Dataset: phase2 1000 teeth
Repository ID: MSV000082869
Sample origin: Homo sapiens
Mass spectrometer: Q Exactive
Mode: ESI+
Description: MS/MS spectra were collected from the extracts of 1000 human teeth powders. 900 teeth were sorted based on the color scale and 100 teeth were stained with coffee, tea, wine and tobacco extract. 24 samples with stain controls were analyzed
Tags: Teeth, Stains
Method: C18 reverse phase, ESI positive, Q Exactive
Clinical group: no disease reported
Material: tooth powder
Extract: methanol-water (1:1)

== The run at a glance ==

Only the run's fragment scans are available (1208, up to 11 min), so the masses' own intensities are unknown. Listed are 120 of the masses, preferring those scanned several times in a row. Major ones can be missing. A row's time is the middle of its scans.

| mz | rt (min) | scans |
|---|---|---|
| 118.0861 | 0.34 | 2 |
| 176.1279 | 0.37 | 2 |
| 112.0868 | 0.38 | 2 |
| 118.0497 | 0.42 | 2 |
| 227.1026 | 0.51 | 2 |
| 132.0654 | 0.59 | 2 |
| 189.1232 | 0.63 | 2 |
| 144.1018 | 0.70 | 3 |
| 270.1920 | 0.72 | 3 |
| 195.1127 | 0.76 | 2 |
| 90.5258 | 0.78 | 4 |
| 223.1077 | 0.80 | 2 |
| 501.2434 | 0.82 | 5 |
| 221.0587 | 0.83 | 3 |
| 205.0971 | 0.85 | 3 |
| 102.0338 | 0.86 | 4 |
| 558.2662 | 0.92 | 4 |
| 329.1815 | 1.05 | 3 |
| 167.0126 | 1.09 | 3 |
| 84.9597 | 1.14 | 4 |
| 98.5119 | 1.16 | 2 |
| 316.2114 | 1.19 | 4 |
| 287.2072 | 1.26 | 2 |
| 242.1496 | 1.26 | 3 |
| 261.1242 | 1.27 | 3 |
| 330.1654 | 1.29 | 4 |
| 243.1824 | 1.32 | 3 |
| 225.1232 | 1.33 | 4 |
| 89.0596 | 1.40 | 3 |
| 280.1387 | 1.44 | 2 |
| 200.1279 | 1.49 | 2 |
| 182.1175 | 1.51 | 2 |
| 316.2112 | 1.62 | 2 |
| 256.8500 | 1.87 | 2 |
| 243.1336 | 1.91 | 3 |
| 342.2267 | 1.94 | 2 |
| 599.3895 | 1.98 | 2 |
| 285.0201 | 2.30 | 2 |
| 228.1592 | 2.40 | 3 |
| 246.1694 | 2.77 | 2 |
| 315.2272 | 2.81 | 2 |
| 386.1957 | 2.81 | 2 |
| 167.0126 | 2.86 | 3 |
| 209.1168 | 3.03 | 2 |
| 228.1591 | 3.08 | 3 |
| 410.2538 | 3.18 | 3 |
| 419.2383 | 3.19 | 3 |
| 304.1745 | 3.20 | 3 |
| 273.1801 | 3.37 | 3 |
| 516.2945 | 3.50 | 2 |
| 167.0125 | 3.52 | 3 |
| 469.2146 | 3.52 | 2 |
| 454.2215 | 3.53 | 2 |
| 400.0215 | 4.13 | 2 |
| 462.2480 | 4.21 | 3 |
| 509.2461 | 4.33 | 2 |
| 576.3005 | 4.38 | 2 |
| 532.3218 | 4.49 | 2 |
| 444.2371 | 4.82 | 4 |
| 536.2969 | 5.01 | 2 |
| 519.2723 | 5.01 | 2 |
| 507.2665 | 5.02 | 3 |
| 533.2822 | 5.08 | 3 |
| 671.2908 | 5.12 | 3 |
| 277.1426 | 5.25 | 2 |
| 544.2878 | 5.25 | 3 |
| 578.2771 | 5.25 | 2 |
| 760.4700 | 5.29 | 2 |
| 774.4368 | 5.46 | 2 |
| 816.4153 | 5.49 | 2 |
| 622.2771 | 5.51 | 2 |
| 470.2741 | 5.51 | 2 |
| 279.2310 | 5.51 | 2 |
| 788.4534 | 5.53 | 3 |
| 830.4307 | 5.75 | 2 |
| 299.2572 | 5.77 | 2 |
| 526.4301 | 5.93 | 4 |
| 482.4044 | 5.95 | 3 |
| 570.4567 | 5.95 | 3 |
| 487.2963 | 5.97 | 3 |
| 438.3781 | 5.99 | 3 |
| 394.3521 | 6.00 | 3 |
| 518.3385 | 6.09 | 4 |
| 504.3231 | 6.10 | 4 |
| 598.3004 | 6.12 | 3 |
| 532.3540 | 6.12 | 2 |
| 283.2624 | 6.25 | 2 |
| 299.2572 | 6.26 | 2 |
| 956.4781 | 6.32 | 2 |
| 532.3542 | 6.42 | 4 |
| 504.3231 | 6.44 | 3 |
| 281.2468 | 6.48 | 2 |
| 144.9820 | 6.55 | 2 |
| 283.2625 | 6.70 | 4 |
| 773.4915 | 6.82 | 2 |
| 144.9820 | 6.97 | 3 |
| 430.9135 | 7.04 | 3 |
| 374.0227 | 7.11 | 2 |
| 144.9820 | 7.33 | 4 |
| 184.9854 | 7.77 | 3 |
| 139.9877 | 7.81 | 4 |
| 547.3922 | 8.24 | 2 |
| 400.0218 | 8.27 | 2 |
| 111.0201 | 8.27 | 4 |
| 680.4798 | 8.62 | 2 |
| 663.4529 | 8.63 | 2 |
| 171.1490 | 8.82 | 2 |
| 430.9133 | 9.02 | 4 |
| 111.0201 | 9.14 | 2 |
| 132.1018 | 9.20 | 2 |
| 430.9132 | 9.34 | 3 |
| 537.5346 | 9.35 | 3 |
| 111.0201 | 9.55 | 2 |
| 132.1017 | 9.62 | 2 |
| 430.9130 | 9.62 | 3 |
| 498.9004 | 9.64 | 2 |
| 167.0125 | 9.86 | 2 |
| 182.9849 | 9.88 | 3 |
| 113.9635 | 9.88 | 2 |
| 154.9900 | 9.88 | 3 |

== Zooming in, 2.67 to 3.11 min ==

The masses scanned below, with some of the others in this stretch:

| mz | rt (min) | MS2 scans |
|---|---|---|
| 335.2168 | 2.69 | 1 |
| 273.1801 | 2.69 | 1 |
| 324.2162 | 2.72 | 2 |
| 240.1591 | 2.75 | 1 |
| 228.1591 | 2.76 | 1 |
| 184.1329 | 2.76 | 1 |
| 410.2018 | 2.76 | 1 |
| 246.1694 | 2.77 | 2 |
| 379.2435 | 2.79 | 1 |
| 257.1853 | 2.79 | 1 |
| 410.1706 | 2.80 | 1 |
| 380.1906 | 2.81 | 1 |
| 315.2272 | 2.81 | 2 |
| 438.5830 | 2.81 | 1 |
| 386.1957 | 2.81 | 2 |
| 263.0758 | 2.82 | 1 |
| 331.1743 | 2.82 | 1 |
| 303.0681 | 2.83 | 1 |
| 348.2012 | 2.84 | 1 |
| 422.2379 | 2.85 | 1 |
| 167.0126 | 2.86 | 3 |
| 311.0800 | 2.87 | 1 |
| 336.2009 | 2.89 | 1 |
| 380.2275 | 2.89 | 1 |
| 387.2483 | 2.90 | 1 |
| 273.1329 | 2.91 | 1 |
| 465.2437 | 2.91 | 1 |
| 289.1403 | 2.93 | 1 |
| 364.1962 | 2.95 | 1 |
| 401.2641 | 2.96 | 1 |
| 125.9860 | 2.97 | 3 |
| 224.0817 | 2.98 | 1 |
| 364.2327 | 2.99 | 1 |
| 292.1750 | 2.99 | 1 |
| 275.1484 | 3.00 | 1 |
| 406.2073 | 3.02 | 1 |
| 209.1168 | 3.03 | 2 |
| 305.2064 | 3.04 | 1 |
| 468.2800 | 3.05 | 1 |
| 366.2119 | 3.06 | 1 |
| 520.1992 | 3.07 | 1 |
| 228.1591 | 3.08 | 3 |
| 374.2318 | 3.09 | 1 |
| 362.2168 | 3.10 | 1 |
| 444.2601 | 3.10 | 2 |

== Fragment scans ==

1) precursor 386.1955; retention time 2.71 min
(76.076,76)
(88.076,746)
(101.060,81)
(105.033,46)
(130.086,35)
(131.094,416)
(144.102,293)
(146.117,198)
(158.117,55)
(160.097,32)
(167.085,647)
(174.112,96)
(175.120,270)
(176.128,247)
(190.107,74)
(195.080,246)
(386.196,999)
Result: Tentative composition C22H28NO5+.
Assigned peaks: 76.076 C3H10NO+; 88.076 C4H10NO+; 101.060 C5H9O2+; 105.033 C7H5O+; 130.086 C6H12NO2+; 144.102 C7H14NO2+; 146.117 C7H16NO2+; 158.117 C8H16NO2+; 160.097 C7H14NO3+; 167.085 C13H11+; 174.112 C8H16NO3+; 176.128 C8H18NO3+; 190.107 C8H16NO4+; 195.080 C14H11O+; 386.196 precursor

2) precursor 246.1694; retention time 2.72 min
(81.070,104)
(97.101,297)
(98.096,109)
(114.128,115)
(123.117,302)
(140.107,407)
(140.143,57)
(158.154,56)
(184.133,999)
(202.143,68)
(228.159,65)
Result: Ion formula C12H24NO4+; adduct and structure open. Likely class: Carboxylic acids and derivatives.
Assigned peaks: 81.070 C6H9+; 97.101 C7H13+; 98.096 C6H12N+; 114.128 C7H16N+; 123.117 C9H15+; 140.107 C8H14NO+; 140.143 C9H18N+; 158.154 C9H20NO+ (C3H4O3 lost); 184.133 C10H18NO2+ (C2H6O2 lost); 202.143 C10H20NO3+ (C2H4O lost); 228.159 C12H22NO3+ (H2O lost)

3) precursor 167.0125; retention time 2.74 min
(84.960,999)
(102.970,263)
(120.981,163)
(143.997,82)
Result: Reads as inorganic or metal-containing ion.

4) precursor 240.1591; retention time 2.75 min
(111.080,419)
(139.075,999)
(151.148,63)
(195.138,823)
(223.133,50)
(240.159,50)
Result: Ion formula C13H22NO3+; adduct and structure open.
Assigned peaks: 111.080 C7H11O+; 139.075 C8H11O2+; 151.148 C11H19+ (C2H3NO3 lost); 195.138 C12H19O2+ (CH3NO lost); 223.133 C13H19O3+ (NH3 lost); 240.159 precursor

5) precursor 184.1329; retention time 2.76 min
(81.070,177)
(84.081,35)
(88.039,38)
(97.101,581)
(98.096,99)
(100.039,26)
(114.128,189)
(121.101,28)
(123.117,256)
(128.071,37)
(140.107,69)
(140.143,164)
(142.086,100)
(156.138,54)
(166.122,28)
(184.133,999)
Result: Ion formula C10H18NO2+; adduct and structure open.
Assigned peaks: 81.070 C6H9+; 84.081 C5H10N+; 88.039 C3H6NO2+ (C7H12 lost); 97.101 C7H13+ (C3H5NO2 lost); 98.096 C6H12N+ (C4H6O2 lost); 100.039 C4H6NO2+ (C6H12 lost); 114.128 C7H16N+ (C3H2O2 lost); 121.101 C9H13+ (CH5NO2 lost); 123.117 C9H15+ (CH3NO2 lost); 128.071 C6H10NO2+ (C4H8 lost); 140.107 C8H14NO+ (C2H4O lost); 140.143 C9H18N+ (CO2 lost); 142.086 C7H12NO2+ (C3H6 lost); 156.138 C9H18NO+ (CO lost); 166.122 C10H16NO+ (H2O lost); 184.133 precursor

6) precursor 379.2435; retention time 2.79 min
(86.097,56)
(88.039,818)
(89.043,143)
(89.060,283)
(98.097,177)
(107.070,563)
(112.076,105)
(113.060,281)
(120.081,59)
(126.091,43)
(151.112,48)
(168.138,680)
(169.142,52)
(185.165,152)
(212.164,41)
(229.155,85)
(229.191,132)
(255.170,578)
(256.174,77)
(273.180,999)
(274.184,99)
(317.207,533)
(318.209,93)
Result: C17H35N2O7+; most likely C17H34N2O7 as [M+H]+. No structure assigned. Likely class: Carboxylic acids and derivatives.
Assigned peaks: 86.097 C5H12N+; 88.039 C3H6NO2+; 89.060 C4H9O2+; 98.097 C6H12N+; 107.070 C4H11O3+; 112.076 C6H10NO+; 113.060 C6H9O2+; 120.081 C8H10N+; 126.091 C7H12NO+; 151.112 C10H15O+; 168.138 C10H18NO+; 185.165 C10H21N2O+; 212.164 C12H22NO2+; 229.155 C11H21N2O3+; 229.191 C12H25N2O2+; 273.180 C13H25N2O4+; 317.207 C15H29N2O5+ (C2H6O2 lost)

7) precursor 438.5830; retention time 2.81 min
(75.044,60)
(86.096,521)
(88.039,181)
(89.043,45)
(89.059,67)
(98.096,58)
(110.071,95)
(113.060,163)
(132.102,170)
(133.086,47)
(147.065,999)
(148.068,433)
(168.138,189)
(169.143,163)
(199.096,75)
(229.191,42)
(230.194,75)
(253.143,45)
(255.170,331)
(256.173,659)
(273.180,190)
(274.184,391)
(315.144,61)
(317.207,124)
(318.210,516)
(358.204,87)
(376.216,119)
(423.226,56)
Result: Small ions: 168.138 C10H18NO+, 132.102 C6H14NO2+, 113.060 C6H9O2+, 110.071 C5H8N3+, 98.096 C6H12N+, 89.059 C4H9O2+, 88.039 C3H6NO2+, 86.096 C5H12N+, 75.044 C3H7O2+.

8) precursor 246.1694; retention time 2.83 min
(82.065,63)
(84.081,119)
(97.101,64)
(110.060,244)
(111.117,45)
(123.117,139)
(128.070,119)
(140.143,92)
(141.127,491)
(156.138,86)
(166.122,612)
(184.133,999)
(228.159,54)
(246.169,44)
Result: Ion formula C12H24NO4+; adduct and structure open.
Assigned peaks: 82.065 C5H8N+; 84.081 C5H10N+; 97.101 C7H13+; 110.060 C6H8NO+; 111.117 C8H15+; 123.117 C9H15+; 128.070 C6H10NO2+; 140.143 C9H18N+; 141.127 C9H17O+; 156.138 C9H18NO+ (C3H6O3 lost); 166.122 C10H16NO+; 184.133 C10H18NO2+ (C2H6O2 lost); 228.159 C12H22NO3+ (H2O lost); 246.169 precursor

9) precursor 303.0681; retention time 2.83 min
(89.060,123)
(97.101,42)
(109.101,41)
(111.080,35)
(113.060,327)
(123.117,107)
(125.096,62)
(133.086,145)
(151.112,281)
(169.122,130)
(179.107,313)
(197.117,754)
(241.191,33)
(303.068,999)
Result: Small ions: 133.086 C6H13O3+, 113.060 C6H9O2+, 97.101 C7H13+, 89.060 C4H9O2+.

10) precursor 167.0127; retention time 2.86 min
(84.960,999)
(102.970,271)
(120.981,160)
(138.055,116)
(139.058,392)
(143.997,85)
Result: Reads as inorganic or metal-containing ion.

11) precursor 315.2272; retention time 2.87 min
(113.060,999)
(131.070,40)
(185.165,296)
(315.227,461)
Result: C16H31N2O4+; most likely C16H30N2O4 as [M+H]+. No structure assigned.
Assigned peaks: 113.060 C6H9O2+; 131.070 C6H11O3+; 185.165 C10H21N2O+; 315.227 precursor

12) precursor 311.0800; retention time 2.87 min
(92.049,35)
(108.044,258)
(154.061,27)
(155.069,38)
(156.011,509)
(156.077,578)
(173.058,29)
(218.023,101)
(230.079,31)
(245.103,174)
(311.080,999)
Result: C12H14N4O4S, seen as [M+H]+. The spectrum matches Sulfadimethoxine, COc1cc(NS(=O)(=O)c2ccc(N)cc2)nc(OC)n1 (MSI level 2).
Assigned peaks: 92.049 C6H6N+; 108.044 C6H6NO+; 154.061 C6H8N3O2+; 156.011 C6H6NO2S+; 156.077 C6H10N3O2+; 218.023 C6H8N3O4S+ (C6H7N lost); 245.103 C12H13N4O2+ (H2O2S lost); 311.080 precursor

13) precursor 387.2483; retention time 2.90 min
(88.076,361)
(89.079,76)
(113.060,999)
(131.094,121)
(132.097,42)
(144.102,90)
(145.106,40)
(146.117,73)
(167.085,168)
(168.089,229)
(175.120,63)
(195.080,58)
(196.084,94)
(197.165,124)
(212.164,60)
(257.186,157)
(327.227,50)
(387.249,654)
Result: C19H35N2O6+; most likely C19H34N2O6 as [M+H]+. No structure assigned. Likely class: Carboxylic acids and derivatives. A better scan would help confirm this.
Assigned peaks: 88.076 C4H10NO+; 113.060 C6H9O2+; 144.102 C7H14NO2+; 146.117 C7H16NO2+; 167.085 C13H11+; 168.089 C8H12N2O2+•; 195.080 C14H11O+; 197.165 C11H21N2O+; 212.164 C12H22NO2+; 257.186 C13H25N2O3+; 327.227 C17H31N2O4+ (C2H4O2 lost); 387.249 precursor

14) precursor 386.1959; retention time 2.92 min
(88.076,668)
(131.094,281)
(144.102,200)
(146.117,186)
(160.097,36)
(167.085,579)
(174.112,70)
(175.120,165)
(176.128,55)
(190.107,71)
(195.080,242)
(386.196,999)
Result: Tentative composition C22H28NO5+.
Assigned peaks: 88.076 C4H10NO+; 144.102 C7H14NO2+; 146.117 C7H16NO2+; 160.097 C7H14NO3+; 167.085 C13H11+; 174.112 C8H16NO3+; 176.128 C8H18NO3+; 190.107 C8H16NO4+; 195.080 C14H11O+; 386.196 precursor

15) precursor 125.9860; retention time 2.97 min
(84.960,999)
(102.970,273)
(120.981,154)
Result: Likely calcium adduct ion: CaC3H4NO2+.

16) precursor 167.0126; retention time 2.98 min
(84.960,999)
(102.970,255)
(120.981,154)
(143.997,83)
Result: Reads as inorganic or metal-containing ion.

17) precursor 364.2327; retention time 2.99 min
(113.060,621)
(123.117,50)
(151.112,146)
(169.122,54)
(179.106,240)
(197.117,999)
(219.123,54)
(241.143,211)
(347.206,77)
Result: Tentative composition C17H34NO7+.
Assigned peaks: 113.060 C6H9O2+; 123.117 C9H15+; 151.112 C10H15O+; 169.122 C10H17O2+; 179.106 C11H15O2+; 197.117 C11H17O3+; 219.123 C10H19O5+; 347.206 C17H31O7+ (NH3 lost)

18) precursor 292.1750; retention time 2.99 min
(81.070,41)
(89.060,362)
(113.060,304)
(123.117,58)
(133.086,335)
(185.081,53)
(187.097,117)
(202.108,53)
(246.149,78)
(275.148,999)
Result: Ion formula C13H26NO6+; adduct and structure open.
Assigned peaks: 81.070 C6H9+; 89.060 C4H9O2+; 113.060 C6H9O2+; 123.117 C9H15+; 133.086 C6H13O3+; 187.097 C9H15O4+; 202.108 C9H16NO4+ (C4H10O2 lost); 275.148 C13H23O6+ (NH3 lost)

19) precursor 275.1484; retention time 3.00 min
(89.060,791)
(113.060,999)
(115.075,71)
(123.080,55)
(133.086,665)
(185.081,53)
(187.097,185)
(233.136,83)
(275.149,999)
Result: Ion formula C13H23O6+; adduct and structure open.
Assigned peaks: 89.060 C4H9O2+; 113.060 C6H9O2+; 115.075 C6H11O2+; 123.080 C8H11O+; 133.086 C6H13O3+; 185.081 C9H13O4+ (C4H10O2 lost); 187.097 C9H15O4+ (C4H8O2 lost); 275.149 precursor

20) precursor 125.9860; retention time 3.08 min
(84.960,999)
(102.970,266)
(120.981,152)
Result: Likely calcium adduct ion: CaC3H4NO2+.

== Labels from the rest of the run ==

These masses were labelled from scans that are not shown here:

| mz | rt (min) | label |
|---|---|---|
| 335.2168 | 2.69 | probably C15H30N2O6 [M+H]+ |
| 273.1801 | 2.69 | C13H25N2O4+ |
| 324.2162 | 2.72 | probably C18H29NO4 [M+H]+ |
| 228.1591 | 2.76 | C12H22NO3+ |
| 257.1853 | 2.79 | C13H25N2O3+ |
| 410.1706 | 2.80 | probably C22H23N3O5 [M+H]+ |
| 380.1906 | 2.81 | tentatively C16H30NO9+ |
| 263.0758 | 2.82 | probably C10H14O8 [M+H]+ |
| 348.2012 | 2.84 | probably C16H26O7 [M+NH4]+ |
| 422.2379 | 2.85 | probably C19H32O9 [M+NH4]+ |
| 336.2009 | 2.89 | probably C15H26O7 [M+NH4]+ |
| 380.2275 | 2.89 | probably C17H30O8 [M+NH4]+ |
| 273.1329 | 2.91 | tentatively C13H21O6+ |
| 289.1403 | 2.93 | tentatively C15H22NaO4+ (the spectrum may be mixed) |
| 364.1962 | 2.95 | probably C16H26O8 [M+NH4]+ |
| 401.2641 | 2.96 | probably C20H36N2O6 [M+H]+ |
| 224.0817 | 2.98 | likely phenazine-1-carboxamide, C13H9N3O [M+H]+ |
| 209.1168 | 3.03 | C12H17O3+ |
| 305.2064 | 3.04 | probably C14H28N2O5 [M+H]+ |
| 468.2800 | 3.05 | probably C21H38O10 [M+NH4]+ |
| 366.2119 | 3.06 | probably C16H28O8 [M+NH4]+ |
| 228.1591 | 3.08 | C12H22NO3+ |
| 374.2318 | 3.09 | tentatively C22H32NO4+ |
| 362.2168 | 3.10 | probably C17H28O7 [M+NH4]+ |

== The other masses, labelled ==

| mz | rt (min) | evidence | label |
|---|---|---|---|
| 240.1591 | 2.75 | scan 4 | C13H22NO3+ |
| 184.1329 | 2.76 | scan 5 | C10H18NO2+ |
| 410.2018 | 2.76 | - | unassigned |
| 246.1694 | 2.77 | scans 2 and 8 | C12H24NO4+ |
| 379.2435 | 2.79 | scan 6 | probably C17H34N2O7 [M+H]+ |
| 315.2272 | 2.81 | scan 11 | probably C16H30N2O4 [M+H]+ |
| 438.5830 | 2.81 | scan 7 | unassigned |
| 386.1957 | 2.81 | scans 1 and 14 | tentatively C22H28NO5+ |
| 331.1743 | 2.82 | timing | probably [M+H]+ of the molecule that gives 348.2012 (C16H26O7) |
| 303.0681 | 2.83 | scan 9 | unassigned |
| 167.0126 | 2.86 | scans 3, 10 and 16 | probably an inorganic or metal-containing ion |
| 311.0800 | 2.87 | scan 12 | putatively Sulfadimethoxine, C12H14N4O4S [M+H]+, often an added standard |
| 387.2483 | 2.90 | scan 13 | probably C19H34N2O6 [M+H]+ |
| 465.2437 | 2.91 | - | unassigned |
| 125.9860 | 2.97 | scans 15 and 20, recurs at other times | probably a calcium adduct ion (perhaps background, or a peak's tail) |
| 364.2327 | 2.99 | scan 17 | tentatively C17H34NO7+ |
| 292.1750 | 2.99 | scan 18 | C13H26NO6+ |
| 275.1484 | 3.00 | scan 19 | C13H23O6+ |
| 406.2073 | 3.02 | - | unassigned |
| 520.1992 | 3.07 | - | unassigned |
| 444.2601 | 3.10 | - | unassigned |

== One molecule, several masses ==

- At 2.84 min, 2 masses probably come from one molecule, C16H26O7: 348.2012 [M+NH4]+ and 331.1743 [M+H]+.